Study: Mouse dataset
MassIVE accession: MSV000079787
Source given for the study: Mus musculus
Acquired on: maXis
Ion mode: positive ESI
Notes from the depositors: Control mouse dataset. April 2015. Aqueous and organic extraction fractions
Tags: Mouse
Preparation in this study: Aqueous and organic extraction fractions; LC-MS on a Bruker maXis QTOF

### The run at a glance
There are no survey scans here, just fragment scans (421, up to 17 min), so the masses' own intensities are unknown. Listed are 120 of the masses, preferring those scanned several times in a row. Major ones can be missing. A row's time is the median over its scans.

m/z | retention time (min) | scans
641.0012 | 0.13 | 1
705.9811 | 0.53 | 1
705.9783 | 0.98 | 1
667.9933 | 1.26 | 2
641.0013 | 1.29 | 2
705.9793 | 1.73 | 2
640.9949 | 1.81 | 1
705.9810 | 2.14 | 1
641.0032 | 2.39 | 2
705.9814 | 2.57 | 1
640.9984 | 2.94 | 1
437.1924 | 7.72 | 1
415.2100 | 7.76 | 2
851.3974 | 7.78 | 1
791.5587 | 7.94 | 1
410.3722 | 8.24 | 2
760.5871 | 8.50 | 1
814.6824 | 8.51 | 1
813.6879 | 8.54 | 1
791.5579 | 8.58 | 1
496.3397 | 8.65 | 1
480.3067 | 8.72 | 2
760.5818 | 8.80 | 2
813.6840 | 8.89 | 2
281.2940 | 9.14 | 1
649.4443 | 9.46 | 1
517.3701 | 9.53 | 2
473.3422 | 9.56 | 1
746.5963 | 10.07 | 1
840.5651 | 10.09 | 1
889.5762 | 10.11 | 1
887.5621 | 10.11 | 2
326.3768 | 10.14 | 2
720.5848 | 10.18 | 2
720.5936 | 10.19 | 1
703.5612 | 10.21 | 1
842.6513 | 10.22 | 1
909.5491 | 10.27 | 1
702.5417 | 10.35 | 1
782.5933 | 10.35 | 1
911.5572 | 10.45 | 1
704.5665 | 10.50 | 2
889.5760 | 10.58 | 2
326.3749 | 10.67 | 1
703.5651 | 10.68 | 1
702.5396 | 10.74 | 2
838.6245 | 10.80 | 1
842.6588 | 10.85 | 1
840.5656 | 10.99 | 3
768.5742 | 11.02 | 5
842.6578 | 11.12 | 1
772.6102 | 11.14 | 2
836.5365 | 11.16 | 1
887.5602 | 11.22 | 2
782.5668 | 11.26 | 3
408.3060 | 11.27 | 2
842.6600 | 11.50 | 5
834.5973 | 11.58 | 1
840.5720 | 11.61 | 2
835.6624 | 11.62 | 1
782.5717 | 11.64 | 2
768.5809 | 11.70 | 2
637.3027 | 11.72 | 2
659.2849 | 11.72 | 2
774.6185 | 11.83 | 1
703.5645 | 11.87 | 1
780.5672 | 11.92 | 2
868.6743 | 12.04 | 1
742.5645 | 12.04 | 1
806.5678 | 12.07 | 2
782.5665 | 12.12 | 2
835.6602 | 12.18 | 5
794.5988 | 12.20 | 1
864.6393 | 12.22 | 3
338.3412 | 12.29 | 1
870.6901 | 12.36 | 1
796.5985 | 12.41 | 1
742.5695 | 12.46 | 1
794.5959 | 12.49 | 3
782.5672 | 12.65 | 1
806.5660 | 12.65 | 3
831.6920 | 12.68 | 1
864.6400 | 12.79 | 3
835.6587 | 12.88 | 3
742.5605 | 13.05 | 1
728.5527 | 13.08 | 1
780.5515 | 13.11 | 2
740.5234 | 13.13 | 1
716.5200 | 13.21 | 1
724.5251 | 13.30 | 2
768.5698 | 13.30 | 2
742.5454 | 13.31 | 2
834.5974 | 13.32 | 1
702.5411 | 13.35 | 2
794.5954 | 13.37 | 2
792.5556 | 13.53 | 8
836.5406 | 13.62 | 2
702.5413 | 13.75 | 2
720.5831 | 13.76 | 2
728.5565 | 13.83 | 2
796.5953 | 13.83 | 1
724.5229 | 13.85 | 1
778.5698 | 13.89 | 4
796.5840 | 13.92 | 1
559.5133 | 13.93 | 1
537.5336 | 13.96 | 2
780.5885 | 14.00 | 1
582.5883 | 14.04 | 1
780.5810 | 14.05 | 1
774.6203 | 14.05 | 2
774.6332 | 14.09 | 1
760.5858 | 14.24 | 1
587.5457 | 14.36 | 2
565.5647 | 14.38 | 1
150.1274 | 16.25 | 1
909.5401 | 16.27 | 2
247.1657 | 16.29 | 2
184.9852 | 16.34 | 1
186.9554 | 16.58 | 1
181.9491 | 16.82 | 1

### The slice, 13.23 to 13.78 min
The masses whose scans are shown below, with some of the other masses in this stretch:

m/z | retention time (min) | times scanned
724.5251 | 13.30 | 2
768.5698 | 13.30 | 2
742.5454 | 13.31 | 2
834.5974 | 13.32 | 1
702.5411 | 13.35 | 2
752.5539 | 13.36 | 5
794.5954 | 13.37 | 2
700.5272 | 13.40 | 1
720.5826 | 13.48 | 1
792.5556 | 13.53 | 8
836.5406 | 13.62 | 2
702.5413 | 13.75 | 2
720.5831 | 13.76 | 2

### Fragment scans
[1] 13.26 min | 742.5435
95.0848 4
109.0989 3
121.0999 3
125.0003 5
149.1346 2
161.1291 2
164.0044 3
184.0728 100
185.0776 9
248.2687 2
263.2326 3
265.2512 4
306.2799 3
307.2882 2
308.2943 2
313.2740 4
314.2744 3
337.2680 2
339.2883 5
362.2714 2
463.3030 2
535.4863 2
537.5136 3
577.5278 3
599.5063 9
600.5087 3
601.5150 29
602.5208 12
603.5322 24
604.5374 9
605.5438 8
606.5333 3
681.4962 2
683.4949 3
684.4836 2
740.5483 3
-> The ion is C41H77NO8P+.
Assigned peaks: 125.0003 C2H6O4P+; 339.2883 C21H39O3+; 601.5150 C39H69O4+; 603.5322 C39H71O4+

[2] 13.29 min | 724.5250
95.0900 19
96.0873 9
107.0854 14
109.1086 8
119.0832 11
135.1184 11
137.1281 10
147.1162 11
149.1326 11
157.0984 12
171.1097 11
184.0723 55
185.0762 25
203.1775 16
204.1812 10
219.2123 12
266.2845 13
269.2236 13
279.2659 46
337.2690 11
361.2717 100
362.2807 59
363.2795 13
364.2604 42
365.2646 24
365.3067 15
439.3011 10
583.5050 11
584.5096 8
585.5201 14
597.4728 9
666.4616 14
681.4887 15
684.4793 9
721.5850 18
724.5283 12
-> The ion is C41H75NO7P+.
Assigned peaks: 107.0854 C8H11+; 147.1162 C11H15+; 149.1326 C11H17+; 203.1775 C15H23+; 266.2845 C18H36N+; 269.2236 C20H29+; 279.2659 C19H35O+; 361.2717 C23H37O3+; 365.2646 C22H37O4+; 583.5050 C39H67O3+; 585.5201 C39H69O3+; 666.4616 C38H67O7P+•; 724.5283 precursor

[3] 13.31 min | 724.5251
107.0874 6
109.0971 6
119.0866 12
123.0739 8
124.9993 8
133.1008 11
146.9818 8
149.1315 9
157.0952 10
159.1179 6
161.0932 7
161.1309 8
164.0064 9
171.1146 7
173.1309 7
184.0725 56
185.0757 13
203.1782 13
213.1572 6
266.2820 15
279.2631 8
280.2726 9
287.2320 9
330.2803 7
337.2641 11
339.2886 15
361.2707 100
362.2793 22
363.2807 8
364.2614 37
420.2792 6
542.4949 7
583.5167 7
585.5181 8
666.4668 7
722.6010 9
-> The ion is C41H75NO7P+. Likely class: Glycerophospholipids.
Assigned peaks: 124.9993 C2H6O4P+; 133.1008 C10H13+; 149.1315 C11H17+; 161.1309 C12H17+; 173.1309 C13H17+; 203.1782 C15H23+; 266.2820 C18H36N+; 330.2803 C22H36NO+; 339.2886 C21H39O3+; 361.2707 C23H37O3+; 362.2793 C19H41NO3P+; 583.5167 C36H72O3P+

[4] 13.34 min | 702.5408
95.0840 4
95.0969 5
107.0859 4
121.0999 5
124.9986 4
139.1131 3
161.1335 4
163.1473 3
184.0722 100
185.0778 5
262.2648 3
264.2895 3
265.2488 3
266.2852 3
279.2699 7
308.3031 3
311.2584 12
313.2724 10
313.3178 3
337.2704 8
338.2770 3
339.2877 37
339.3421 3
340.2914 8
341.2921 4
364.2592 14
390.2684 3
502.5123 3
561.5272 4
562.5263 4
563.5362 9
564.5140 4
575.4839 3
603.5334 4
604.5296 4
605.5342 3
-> The ion is C39H77NO7P+. Likely class: Glycerophospholipids.
Assigned peaks: 95.0840 C7H11+; 107.0859 C8H11+; 121.0999 C9H13+; 124.9986 C2H6O4P+; 311.2584 C19H35O3+; 313.2724 C19H37O3+; 337.2704 C21H37O3+; 339.2877 C21H39O3+; 364.2592 C18H39NO4P+; 562.5263 C33H73NO3P+; 563.5362 C37H71O3+; 603.5334 C39H71O4+; 604.5296 C38H70NO4+

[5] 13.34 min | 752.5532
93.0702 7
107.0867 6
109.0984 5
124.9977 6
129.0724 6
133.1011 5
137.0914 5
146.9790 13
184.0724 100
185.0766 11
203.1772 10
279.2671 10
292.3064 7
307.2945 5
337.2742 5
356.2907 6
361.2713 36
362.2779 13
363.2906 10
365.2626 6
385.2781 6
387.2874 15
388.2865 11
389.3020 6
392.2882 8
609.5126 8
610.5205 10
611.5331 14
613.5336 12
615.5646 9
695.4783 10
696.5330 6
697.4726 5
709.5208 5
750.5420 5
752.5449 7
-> The ion is C43H79NO7P+.
Assigned peaks: 93.0702 C7H9+; 133.1011 C10H13+; 203.1772 C15H23+; 279.2671 C19H35O+; 337.2742 C21H37O3+; 361.2713 C23H37O3+; 362.2779 C19H41NO3P+; 387.2874 C25H39O3+; 389.3020 C25H41O3+; 392.2882 C20H43NO4P+; 610.5205 C40H68NO3+; 696.5330 C40H75NO6P+

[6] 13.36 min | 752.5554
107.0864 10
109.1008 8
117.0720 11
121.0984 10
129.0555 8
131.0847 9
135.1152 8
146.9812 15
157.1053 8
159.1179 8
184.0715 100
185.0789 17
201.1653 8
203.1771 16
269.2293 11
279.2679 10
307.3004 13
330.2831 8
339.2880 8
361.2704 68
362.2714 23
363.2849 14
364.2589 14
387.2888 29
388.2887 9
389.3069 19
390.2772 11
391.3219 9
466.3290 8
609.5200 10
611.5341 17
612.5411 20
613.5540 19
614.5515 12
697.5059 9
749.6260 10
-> The ion is C43H79NO7P+.
Assigned peaks: 107.0864 C8H11+; 109.1008 C8H13+; 129.0555 C6H9O3+; 131.0847 C10H11+; 135.1152 C10H15+; 185.0789 C9H13O4+; 279.2679 C19H35O+; 307.3004 C21H39O+; 339.2880 C21H39O3+; 361.2704 C23H37O3+; 364.2589 C18H39NO4P+; 387.2888 C25H39O3+; 466.3290 C23H49NO6P+; 611.5341 C41H71O3+; 612.5411 C37H75NO3P+; 613.5540 C41H73O3+; 614.5515 C40H72NO3+

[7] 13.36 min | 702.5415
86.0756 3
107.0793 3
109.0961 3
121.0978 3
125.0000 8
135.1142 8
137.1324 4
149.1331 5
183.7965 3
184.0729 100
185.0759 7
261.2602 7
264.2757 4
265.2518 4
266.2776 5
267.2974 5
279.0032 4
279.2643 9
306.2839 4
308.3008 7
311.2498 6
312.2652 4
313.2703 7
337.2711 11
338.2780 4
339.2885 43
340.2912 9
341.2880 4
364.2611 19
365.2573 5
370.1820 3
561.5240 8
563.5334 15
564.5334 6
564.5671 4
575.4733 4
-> The ion is C39H77NO7P+. Likely class: Glycerophospholipids.
Assigned peaks: 125.0000 C2H6O4P+; 137.1324 C10H17+; 149.1331 C11H17+; 265.2518 C18H33O+; 313.2703 C19H37O3+; 337.2711 C21H37O3+; 339.2885 C21H39O3+; 561.5240 C37H69O3+; 564.5334 C36H70NO3+; 564.5671 C37H74NO2+

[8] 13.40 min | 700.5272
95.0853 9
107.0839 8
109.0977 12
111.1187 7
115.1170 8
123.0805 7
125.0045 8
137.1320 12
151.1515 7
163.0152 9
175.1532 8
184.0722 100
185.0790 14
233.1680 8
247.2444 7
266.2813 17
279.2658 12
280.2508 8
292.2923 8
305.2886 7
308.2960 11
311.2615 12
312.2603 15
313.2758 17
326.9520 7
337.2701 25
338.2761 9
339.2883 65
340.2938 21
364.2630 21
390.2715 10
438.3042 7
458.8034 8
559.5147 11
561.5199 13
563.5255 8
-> The ion is C39H75NO7P+.
Assigned peaks: 95.0853 C7H11+; 123.0805 C8H11O+; 137.1320 C10H17+; 163.0152 C5H8O4P+; 185.0790 C9H13O4+; 266.2813 C18H36N+; 279.2658 C19H35O+; 308.2960 C20H38NO+; 311.2615 C22H33N+•; 313.2758 C22H35N+•; 337.2701 C21H37O3+; 339.2883 C21H39O3+; 364.2630 C25H34NO+; 561.5199 C37H69O3+

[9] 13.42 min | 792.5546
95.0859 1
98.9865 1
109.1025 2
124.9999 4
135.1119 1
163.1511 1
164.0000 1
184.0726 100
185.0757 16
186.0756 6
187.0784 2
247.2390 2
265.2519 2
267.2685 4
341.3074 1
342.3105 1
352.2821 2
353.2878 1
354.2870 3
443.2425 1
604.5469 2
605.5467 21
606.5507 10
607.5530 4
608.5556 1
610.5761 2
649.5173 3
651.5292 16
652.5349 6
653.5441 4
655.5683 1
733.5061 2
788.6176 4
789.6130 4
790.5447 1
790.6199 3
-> The ion is C45H79NO8P+.
Assigned peaks: 605.5467 C39H73O4+

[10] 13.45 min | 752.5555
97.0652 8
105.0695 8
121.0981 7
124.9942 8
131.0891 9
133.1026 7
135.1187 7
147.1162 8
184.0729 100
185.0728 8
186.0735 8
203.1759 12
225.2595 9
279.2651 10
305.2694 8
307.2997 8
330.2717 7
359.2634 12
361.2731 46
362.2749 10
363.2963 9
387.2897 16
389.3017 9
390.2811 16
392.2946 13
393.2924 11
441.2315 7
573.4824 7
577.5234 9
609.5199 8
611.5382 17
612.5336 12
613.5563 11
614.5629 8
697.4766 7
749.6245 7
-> The ion is C43H79NO7P+.
Assigned peaks: 97.0652 C6H9O+; 105.0695 C8H9+; 147.1162 C11H15+; 279.2651 C19H35O+; 305.2694 C17H37O4+; 307.2997 C21H39O+; 361.2731 C23H37O3+; 387.2897 C25H39O3+; 389.3017 C25H41O3+; 392.2946 C27H38NO+; 573.4824 C37H65O4+; 611.5382 C41H71O3+; 612.5336 C40H70NO3+; 613.5563 C41H73O3+

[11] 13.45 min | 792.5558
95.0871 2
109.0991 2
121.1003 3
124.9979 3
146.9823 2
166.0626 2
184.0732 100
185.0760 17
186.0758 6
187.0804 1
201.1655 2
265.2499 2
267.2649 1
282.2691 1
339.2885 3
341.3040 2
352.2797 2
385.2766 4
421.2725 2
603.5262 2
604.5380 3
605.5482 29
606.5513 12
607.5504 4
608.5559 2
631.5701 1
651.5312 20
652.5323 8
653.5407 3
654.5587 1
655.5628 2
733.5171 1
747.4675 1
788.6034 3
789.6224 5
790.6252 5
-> The ion is C45H79NO8P+. Likely class: Glycerophospholipids.
Assigned peaks: 605.5482 C39H73O4+

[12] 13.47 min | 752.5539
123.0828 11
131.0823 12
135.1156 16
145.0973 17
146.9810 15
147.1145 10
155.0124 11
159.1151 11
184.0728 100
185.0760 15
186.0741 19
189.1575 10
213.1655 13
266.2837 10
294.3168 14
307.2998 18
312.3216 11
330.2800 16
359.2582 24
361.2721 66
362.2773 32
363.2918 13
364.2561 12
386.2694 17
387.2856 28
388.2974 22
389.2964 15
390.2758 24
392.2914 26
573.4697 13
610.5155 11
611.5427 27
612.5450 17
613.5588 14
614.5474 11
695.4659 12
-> The ion is C43H79NO7P+.
Assigned peaks: 135.1156 C10H15+; 159.1151 C12H15+; 186.0741 C8H12NO4+; 266.2837 C18H36N+; 294.3168 C20H40N+; 307.2998 C21H39O+; 330.2800 C22H36NO+; 359.2582 C23H35O3+; 361.2721 C23H37O3+; 363.2918 C26H37N+•; 386.2694 C24H36NO3+; 387.2856 C25H39O3+; 612.5450 C37H75NO3P+; 614.5474 C40H72NO3+

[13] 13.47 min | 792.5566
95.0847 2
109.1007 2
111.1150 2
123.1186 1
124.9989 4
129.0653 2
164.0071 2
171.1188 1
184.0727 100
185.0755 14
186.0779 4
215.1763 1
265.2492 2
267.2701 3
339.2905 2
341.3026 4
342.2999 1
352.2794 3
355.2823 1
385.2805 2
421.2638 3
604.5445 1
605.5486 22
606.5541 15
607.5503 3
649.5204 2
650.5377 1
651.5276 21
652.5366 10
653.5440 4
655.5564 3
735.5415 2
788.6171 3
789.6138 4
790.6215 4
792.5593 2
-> The ion is C45H79NO8P+.
Assigned peaks: 605.5486 C39H73O4+; 792.5593 precursor

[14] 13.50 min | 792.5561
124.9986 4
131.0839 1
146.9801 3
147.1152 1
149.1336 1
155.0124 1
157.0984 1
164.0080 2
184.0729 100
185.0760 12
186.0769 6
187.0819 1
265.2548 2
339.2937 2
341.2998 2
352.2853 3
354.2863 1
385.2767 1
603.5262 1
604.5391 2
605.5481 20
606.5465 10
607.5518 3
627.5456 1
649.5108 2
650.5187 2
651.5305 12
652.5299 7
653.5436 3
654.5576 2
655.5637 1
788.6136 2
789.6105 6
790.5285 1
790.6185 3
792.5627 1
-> The ion is C45H79NO8P+. Likely class: Glycerophospholipids.
Assigned peaks: 605.5481 C39H73O4+; 606.5465 C38H72NO4+

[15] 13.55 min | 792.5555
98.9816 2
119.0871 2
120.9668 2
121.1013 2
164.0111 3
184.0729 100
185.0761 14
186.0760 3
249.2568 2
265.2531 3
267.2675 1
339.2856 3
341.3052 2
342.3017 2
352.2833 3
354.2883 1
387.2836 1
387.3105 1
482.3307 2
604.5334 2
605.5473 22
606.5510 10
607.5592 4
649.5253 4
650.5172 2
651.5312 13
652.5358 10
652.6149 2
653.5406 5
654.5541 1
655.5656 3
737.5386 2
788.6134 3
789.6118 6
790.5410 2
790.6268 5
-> The ion is C45H79NO8P+.
Assigned peaks: 605.5473 C39H73O4+

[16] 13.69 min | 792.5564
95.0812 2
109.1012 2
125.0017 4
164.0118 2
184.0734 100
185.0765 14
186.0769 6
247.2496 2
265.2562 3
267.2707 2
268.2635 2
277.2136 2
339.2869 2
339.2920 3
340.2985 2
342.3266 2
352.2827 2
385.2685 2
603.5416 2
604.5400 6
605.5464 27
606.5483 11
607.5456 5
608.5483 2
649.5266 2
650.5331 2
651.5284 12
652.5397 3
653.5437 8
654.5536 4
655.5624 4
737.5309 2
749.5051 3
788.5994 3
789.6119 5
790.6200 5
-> The ion is C45H79NO8P+. Likely class: Glycerophospholipids.
Assigned peaks: 605.5464 C39H73O4+; 607.5456 C42H71O2+; 655.5624 C43H75O4+

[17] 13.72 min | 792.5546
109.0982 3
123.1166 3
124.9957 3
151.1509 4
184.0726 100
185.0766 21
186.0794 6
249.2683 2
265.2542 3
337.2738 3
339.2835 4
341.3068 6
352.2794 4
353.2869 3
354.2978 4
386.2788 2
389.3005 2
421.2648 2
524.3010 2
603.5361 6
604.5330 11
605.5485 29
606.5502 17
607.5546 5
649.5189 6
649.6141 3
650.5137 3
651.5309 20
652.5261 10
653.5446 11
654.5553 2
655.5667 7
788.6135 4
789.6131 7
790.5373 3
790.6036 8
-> The ion is C45H79NO8P+.
Assigned peaks: 605.5485 C39H73O4+; 655.5667 C43H75O4+

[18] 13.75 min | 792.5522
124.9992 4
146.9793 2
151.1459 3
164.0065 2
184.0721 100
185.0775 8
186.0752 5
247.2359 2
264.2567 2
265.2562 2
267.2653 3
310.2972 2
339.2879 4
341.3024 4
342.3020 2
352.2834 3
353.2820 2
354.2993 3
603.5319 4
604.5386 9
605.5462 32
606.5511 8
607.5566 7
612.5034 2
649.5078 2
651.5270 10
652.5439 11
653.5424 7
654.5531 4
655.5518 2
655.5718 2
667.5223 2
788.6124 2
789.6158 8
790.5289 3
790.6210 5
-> The ion is C45H79NO8P+.
Assigned peaks: 124.9992 C2H6O4P+; 603.5319 C39H71O4+; 605.5462 C39H73O4+

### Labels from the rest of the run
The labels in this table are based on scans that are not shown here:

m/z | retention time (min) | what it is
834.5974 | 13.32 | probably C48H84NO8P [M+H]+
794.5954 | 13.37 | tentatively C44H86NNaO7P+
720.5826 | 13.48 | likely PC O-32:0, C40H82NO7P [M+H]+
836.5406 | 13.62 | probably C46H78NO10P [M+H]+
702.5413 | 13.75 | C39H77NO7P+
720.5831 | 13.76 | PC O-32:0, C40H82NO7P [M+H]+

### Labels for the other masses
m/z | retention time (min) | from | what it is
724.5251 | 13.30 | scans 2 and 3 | C41H75NO7P+
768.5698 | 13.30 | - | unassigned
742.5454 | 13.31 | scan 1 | C41H77NO8P+
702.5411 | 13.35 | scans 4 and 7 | C39H77NO7P+
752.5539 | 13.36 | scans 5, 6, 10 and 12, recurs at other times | C43H79NO7P+ (perhaps background, or a peak's tail)
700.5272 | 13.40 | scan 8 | C39H75NO7P+
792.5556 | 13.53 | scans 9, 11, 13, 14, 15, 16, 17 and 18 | C45H79NO8P+